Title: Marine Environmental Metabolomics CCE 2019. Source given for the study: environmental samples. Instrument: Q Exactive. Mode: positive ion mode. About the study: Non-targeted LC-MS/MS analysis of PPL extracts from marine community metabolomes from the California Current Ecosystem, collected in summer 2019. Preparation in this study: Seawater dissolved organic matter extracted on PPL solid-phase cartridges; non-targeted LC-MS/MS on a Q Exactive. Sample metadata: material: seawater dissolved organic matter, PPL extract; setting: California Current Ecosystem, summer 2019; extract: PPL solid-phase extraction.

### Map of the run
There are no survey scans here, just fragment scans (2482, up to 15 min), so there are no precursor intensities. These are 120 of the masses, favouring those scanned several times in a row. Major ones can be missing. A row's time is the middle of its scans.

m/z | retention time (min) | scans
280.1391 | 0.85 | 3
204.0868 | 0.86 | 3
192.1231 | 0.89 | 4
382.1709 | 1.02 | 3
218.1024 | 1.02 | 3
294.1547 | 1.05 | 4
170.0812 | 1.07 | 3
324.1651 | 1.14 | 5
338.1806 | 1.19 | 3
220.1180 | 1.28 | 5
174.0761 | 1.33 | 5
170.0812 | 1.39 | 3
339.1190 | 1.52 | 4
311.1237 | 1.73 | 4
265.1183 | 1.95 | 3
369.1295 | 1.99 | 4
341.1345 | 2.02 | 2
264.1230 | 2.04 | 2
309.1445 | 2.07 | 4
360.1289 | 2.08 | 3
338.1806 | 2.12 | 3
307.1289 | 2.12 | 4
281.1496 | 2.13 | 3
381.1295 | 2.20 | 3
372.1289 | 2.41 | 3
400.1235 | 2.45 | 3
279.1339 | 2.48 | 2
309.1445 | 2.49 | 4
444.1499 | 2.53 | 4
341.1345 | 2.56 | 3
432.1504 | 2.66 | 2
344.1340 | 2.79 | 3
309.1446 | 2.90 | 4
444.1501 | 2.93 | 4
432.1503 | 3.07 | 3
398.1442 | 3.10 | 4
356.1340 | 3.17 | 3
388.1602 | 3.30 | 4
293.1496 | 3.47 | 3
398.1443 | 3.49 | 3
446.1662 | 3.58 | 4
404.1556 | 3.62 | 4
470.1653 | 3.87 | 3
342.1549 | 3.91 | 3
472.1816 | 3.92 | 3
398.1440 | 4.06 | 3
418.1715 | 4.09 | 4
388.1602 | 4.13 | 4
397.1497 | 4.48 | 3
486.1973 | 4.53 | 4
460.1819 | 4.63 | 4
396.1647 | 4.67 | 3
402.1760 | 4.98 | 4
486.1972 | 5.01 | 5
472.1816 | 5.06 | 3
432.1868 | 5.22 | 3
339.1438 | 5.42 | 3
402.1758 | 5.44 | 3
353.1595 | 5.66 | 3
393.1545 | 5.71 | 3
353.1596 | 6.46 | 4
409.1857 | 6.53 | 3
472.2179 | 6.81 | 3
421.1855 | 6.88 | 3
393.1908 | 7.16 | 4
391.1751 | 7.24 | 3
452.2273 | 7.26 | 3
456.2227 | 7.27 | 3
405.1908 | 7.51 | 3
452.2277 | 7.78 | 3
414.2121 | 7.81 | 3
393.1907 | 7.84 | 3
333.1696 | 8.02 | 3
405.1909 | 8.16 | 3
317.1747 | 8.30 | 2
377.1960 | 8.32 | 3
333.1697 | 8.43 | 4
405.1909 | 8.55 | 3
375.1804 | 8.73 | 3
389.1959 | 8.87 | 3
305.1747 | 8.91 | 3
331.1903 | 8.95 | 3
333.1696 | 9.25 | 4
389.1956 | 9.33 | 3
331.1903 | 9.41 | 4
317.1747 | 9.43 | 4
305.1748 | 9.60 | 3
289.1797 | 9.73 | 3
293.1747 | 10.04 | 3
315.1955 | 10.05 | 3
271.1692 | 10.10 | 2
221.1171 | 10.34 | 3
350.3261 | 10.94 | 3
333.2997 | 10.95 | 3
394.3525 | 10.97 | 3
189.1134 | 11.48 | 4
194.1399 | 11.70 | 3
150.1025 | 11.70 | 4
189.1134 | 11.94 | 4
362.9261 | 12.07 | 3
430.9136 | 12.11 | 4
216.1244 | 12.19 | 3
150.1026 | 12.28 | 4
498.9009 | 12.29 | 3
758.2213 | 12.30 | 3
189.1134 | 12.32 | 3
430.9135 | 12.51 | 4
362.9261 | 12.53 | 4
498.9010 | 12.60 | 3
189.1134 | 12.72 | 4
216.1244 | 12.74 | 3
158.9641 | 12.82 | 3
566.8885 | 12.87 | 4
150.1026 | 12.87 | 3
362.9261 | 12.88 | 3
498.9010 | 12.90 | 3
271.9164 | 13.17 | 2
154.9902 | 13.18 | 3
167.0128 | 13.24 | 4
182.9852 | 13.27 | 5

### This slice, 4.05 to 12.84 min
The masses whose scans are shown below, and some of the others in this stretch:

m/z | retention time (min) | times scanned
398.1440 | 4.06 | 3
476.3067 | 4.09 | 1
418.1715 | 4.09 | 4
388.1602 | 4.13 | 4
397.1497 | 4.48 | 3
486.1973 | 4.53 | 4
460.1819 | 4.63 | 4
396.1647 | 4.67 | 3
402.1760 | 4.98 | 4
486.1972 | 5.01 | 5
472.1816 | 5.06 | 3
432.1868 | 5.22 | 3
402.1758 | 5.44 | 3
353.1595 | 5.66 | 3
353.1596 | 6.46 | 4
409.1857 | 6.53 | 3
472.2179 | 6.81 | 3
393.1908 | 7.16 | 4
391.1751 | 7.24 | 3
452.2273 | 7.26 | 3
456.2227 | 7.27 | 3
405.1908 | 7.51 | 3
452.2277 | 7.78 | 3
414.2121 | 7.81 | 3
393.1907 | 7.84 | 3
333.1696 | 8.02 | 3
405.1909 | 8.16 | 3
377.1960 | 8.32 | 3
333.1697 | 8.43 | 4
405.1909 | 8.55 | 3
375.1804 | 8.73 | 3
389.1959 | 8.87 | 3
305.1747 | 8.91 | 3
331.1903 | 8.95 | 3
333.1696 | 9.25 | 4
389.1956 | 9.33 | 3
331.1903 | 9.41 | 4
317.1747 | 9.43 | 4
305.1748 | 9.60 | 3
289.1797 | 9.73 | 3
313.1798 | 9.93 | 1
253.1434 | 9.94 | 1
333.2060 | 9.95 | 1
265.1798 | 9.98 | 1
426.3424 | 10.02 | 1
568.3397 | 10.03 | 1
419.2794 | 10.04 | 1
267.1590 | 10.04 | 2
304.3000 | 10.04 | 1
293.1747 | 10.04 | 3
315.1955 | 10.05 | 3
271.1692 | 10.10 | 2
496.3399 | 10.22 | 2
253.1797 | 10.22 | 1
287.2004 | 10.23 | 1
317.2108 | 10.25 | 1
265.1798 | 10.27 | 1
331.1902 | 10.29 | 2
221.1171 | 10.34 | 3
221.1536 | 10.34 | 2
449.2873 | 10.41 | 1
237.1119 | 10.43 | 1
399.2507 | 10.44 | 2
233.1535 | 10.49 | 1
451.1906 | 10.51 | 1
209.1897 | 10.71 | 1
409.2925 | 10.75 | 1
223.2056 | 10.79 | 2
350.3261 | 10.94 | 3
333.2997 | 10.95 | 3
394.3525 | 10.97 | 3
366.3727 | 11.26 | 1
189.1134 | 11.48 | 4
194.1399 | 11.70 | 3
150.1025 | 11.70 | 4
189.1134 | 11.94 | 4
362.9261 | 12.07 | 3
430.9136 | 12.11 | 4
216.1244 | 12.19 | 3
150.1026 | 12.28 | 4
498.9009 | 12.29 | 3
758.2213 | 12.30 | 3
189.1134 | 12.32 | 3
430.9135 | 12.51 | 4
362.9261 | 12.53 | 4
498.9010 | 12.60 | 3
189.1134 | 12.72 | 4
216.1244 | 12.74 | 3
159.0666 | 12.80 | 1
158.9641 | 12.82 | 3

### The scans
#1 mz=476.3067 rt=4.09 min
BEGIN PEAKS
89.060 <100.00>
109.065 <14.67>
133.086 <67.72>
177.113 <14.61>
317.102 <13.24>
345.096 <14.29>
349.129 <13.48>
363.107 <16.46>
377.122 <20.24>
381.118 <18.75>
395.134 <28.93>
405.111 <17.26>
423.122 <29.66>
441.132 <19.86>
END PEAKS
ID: Peaks explained: 177.113 C8H17O4+, 133.086 C6H13O3+, 109.065 C7H9O+, 89.060 C4H9O2+. [M+NH4]+ of C20H42O11, probably decaethylene glycol, OCCOCCOCCOCCOCCOCCOCCOCCOCCOCCO.

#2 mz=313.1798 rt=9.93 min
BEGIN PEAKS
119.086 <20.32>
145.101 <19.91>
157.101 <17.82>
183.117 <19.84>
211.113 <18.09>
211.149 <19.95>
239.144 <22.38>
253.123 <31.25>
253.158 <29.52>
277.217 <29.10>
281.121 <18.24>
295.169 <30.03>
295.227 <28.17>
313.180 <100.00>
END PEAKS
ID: Fragments: 295.169 C20H23O2+, 253.123 C17H17O2+. The ion is C20H25O3+.

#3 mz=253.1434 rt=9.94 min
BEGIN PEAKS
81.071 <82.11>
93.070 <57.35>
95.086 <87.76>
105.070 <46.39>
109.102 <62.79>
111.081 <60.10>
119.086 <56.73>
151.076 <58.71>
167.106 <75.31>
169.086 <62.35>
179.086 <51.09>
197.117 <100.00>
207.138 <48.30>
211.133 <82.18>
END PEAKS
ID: Assigned ions: 211.133 C12H19O3+, 197.117 C11H17O3+, 95.086 C7H11+. The ion is C14H21O4+.

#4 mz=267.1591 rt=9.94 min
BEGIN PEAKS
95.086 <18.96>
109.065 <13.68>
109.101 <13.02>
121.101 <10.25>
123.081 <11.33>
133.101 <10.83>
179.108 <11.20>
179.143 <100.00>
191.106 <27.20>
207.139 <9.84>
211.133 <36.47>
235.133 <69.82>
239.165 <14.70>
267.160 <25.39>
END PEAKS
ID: The ion is C15H23O4+.

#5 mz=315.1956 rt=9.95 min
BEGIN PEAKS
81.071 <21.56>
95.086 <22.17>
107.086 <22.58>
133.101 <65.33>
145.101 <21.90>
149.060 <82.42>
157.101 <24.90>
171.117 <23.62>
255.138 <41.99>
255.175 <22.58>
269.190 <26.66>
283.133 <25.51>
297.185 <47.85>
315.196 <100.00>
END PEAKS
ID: Assigned ions: 297.185 C20H25O2+, 149.060 C9H9O2+, 133.101 C10H13+. The ion is C20H27O3+.

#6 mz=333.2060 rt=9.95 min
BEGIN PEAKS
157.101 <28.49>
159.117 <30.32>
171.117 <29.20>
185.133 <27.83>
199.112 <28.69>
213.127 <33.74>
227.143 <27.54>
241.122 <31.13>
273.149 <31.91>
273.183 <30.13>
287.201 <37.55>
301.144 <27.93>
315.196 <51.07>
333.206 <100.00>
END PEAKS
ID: Peaks explained: 315.196 C20H27O3+, 287.201 C19H27O2+, 273.149 C17H21O3+, 213.127 C15H17O+. The ion is C20H29O4+.

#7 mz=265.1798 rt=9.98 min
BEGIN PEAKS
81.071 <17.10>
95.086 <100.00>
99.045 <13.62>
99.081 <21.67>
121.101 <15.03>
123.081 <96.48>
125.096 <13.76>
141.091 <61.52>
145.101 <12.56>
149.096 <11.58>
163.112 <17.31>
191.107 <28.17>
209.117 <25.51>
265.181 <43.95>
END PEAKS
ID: Fragment formulas: 141.091 C8H13O2+, 123.081 C8H11O+, 95.086 C7H11+. The ion is C16H25O3+.

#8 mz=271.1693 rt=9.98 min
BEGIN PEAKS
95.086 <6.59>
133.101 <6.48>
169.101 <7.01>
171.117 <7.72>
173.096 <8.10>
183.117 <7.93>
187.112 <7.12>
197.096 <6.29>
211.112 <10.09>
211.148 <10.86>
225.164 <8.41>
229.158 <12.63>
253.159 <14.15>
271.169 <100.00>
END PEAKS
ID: Peaks explained: 253.159 C18H21O+, 229.158 C16H21O+, 211.148 C16H19+. The ion is C18H23O2+.

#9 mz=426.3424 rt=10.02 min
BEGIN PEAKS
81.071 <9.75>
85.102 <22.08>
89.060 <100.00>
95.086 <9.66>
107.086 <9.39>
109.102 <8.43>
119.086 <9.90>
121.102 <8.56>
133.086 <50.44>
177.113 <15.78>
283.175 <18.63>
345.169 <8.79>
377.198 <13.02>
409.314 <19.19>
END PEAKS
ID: Fragments: 283.175 C12H27O7+, 177.113 C8H17O4+, 133.086 C6H13O3+, 119.086 C9H11+, 89.060 C4H9O2+, 85.102 C6H13+. C21H48NO7+; most likely C21H44O7 as [M+NH4]+. No structure assigned.
Candidates for C21H44O7 [M+NH4]+, with the chance of each: CCCCCCCCCOCCOCCOCCOCCOCCOCCO: 27%; other: 73%

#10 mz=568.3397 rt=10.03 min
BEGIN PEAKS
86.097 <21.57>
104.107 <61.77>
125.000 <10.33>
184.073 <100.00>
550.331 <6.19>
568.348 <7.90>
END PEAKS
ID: Assigned ions: 184.073 C5H15NO4P+, 104.107 C5H14NO+. [M+H]+ of LPC 22:6, C30H50NO7P (rule-based lipid annotation).

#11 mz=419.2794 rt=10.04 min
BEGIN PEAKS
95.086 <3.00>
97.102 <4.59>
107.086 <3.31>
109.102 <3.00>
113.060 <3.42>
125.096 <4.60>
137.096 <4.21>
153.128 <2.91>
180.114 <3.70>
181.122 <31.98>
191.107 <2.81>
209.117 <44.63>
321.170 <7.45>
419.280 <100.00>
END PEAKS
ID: Peaks explained: 321.170 C18H25O5+, 209.117 C12H17O3+, 181.122 C11H17O2+, 137.096 C9H13O+, 125.096 C8H13O+, 97.102 C7H13+. The ion is C25H39O5+.

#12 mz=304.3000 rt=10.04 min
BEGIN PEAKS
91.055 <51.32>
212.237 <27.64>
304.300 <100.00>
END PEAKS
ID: Assigned product ions: 212.237 C14H30N+, 91.055 C7H7+. The ion is C21H38N+.

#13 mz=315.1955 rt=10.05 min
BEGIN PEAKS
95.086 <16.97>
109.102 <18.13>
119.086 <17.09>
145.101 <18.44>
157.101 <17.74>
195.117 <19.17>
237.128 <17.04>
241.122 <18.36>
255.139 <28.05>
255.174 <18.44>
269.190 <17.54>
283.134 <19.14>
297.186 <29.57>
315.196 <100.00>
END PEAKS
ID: The ion is C20H27O3+.

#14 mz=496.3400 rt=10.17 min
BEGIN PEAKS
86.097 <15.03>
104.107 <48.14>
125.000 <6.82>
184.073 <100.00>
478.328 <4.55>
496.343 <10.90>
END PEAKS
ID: Peaks explained: 184.073 C5H15NO4P+, 104.107 C5H14NO+, 86.097 C5H12N+. Fragments are those of a lysophosphatidylcholine. Mass fits LPC 16:0, C24H50NO7P, as [M+H]+.

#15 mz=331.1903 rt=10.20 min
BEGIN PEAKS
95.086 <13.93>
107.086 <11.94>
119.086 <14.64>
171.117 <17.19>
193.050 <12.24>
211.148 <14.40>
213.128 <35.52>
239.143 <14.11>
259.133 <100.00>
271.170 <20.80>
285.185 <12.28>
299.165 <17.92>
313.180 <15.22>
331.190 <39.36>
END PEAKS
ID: The ion is C20H27O4+.

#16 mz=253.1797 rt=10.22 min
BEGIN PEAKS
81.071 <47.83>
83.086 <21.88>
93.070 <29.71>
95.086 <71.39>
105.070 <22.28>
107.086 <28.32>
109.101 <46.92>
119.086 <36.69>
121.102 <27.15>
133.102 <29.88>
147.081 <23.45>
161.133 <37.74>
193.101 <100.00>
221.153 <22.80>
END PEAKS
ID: Neutral losses: CH4O to 221.153. The ion is C15H25O3+.

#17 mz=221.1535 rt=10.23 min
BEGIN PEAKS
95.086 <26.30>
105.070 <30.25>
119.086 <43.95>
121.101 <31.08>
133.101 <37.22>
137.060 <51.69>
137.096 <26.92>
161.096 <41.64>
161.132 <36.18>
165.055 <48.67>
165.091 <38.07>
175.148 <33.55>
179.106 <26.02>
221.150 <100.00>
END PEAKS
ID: The ion is C14H21O2+.

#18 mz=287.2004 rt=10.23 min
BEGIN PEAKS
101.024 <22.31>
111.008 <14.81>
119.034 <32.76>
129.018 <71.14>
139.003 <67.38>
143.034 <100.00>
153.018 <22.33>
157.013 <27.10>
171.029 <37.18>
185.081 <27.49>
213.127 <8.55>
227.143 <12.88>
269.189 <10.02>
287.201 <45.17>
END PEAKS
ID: The ion is C19H27O2+. A better scan would help confirm this. Some main peaks are unassigned, so the spectrum may be mixed.

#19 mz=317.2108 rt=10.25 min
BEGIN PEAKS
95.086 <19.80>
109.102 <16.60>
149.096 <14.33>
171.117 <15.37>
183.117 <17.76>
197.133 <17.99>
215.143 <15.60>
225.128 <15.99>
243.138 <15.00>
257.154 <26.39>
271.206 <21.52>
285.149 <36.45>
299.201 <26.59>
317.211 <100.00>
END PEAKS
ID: Neutral losses: H2O to 299.201, CH2O2 to 271.206. The ion is C20H29O3+.

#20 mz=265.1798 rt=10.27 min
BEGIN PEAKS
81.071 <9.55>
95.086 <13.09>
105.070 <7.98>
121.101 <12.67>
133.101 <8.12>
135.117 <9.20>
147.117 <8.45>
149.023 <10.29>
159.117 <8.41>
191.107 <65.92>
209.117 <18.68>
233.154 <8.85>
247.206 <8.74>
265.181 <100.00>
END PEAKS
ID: The ion is C16H25O3+.

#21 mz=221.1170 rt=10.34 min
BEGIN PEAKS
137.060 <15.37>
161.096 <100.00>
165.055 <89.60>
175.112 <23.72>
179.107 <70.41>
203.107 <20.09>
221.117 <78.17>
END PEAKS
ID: The ion is C13H17O3+.

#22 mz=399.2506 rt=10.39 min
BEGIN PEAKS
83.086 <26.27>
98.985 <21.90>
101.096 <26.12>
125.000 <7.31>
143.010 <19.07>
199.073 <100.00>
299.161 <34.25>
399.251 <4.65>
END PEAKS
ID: Assigned ions: 199.073 C6H16O5P+, 83.086 C6H11+. Best structure, with high confidence: Tri(butoxyethyl)phosphate, CCCCOCCOP(=O)(OCCOCCCC)OCCOCCCC (C18H39O7P, [M+H]+).
Candidates for C18H39O7P [M+H]+, with the chance of each: Tri(butoxyethyl)phosphate, CCCCOCCOP(=O)(OCCOCCCC)OCCOCCCC: 90%; other: 10%

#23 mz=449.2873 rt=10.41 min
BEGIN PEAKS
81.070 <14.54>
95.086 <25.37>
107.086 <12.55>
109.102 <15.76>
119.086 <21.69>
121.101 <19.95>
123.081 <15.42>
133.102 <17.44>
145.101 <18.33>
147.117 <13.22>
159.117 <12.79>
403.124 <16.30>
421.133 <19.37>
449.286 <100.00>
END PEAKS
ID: Ion formula probably C24H42NaO6+. Another ion of the same compound would help confirm this.

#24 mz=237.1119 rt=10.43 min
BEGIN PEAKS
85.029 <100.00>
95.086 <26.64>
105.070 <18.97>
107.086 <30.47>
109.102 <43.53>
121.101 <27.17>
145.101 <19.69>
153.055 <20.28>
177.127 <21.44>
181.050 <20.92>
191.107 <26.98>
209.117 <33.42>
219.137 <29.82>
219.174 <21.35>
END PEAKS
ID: The ion is C13H17O4+. Possibly formed in the source.

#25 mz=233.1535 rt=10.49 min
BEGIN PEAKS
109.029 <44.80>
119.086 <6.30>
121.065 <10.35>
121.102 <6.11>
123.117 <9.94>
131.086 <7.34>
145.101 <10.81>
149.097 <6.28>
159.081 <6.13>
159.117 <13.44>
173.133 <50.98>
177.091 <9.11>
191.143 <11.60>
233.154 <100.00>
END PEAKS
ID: The ion is C15H21O2+.

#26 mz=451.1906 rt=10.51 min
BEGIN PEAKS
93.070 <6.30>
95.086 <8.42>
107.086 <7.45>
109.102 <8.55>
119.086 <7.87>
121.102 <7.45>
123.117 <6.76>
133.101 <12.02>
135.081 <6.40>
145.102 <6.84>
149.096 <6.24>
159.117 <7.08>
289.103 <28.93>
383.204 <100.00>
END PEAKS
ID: Small ions: 133.101 C10H13+, 121.102 C9H13+, 119.086 C9H11+, 109.102 C8H13+, 95.086 C7H11+. No formula scored well. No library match.

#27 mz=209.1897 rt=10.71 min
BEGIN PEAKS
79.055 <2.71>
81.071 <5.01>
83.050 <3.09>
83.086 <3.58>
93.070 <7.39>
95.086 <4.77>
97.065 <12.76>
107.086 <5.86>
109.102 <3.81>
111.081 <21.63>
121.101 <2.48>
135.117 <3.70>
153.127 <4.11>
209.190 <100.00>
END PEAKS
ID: The ion is C14H25O+.

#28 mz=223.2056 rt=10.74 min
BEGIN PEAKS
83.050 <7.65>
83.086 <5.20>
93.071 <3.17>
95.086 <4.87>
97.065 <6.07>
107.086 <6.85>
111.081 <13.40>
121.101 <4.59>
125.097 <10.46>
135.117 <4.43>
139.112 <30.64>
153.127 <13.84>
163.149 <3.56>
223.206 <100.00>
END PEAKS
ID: Assigned ions: 153.127 C10H17O+, 139.112 C9H15O+. C15H27O+; most likely C15H26O as [M+H]+. No structure assigned.

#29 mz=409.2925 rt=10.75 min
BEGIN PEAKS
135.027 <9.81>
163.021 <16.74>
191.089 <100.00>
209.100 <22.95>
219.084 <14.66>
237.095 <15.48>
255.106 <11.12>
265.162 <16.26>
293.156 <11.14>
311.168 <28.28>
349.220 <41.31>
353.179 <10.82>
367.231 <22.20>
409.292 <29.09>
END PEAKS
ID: No formula scored well. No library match.

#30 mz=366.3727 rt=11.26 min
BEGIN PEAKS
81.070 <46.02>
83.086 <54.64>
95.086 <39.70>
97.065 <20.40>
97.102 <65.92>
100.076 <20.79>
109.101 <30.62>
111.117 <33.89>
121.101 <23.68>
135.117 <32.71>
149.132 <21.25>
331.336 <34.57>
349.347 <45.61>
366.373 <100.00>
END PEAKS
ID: Neutral losses: NH3 to 349.347, H2O + NH3 to 331.336. C24H48NO+; most likely C24H47NO as [M+H]+. No structure assigned. Likely class: Fatty Acyls.

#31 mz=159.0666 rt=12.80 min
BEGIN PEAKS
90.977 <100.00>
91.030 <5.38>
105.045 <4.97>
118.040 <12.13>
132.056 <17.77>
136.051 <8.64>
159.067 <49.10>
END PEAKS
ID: Neutral losses: HCN to 132.056. Assigned ions: 132.056 C7H6N3+, 118.040 C6H4N3+, 105.045 C6H5N2+, 91.030 C5H3N2+. Ion formula probably C8H7N4+. Some main peaks are unassigned, so the spectrum may be mixed.

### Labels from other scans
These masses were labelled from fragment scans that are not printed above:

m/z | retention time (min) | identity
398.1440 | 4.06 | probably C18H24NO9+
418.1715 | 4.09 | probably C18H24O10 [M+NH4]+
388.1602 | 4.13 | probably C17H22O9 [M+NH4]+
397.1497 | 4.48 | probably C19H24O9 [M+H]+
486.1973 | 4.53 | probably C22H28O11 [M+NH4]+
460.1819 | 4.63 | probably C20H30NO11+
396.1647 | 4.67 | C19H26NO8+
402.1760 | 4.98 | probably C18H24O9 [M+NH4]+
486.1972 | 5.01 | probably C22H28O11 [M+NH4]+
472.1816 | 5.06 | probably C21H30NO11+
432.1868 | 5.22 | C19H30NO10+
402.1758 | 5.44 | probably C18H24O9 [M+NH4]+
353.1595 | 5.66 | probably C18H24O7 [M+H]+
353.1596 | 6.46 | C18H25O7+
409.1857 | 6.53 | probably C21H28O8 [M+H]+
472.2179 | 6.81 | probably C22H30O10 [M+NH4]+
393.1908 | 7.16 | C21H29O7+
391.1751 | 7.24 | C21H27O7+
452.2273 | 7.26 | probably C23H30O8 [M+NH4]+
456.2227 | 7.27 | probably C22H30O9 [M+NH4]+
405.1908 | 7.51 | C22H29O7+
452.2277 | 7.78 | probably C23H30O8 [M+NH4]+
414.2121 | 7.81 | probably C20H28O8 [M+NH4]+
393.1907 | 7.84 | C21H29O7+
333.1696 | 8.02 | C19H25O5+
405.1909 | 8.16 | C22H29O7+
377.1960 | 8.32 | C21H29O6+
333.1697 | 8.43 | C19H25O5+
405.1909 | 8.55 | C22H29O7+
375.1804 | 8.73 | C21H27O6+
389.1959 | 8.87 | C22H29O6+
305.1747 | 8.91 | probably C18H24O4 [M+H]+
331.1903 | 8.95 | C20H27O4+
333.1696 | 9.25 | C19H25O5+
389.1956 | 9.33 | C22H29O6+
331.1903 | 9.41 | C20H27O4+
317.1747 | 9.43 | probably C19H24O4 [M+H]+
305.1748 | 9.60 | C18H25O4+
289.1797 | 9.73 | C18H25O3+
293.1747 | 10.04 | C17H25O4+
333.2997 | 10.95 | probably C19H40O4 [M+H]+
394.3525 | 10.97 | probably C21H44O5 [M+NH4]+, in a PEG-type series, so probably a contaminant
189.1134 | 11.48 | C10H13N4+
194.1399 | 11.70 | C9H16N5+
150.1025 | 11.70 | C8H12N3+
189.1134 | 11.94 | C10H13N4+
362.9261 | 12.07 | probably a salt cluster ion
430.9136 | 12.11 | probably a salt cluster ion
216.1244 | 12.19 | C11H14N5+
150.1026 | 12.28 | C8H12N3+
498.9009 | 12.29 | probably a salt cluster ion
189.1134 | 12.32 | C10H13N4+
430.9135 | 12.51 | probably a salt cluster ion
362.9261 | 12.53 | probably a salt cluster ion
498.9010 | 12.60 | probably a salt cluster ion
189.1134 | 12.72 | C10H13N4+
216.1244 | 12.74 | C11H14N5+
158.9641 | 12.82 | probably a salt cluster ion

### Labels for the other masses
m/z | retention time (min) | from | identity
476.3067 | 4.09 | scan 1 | likely decaethylene glycol, C20H42O11 [M+NH4]+, usually a lab contaminant
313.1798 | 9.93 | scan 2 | C20H25O3+
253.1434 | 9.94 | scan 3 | C14H21O4+
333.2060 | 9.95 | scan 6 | C20H29O4+
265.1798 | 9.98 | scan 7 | C16H25O3+
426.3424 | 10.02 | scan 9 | probably C21H44O7 [M+NH4]+
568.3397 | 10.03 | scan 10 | LPC 22:6, C30H50NO7P [M+H]+
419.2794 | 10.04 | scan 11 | C25H39O5+
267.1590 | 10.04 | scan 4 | C15H23O4+
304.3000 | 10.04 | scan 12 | C21H38N+
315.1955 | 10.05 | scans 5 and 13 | C20H27O3+
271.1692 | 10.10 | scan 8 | C18H23O2+
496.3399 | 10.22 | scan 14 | LPC 16:0, C24H50NO7P [M+H]+
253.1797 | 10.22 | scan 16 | C15H25O3+
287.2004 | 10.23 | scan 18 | probably C19H27O2+ (the spectrum may be mixed)
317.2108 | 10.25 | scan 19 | C20H29O3+
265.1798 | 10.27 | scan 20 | C16H25O3+
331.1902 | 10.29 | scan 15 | C20H27O4+
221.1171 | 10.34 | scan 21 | C13H17O3+
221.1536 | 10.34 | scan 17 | C14H21O2+
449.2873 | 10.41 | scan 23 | tentatively C24H42NaO6+
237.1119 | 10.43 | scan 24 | C13H17O4+
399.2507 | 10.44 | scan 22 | Tri(butoxyethyl)phosphate, C18H39O7P [M+H]+, usually a lab contaminant
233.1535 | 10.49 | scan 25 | C15H21O2+
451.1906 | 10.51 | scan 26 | no label
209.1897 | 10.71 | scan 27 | C14H25O+
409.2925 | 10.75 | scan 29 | no label
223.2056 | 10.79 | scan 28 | probably C15H26O [M+H]+
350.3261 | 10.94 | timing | probably [M+NH4]+ of the molecule that gives 333.2997 (C19H40O4)
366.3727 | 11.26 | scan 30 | probably C24H47NO [M+H]+
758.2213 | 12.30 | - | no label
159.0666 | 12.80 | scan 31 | tentatively C8H7N4+ (the spectrum may be mixed)

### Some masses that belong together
- At 10.95 min, 2 masses probably come from one molecule, C19H40O4: 333.2997 [M+H]+ and 350.3261 [M+NH4]+.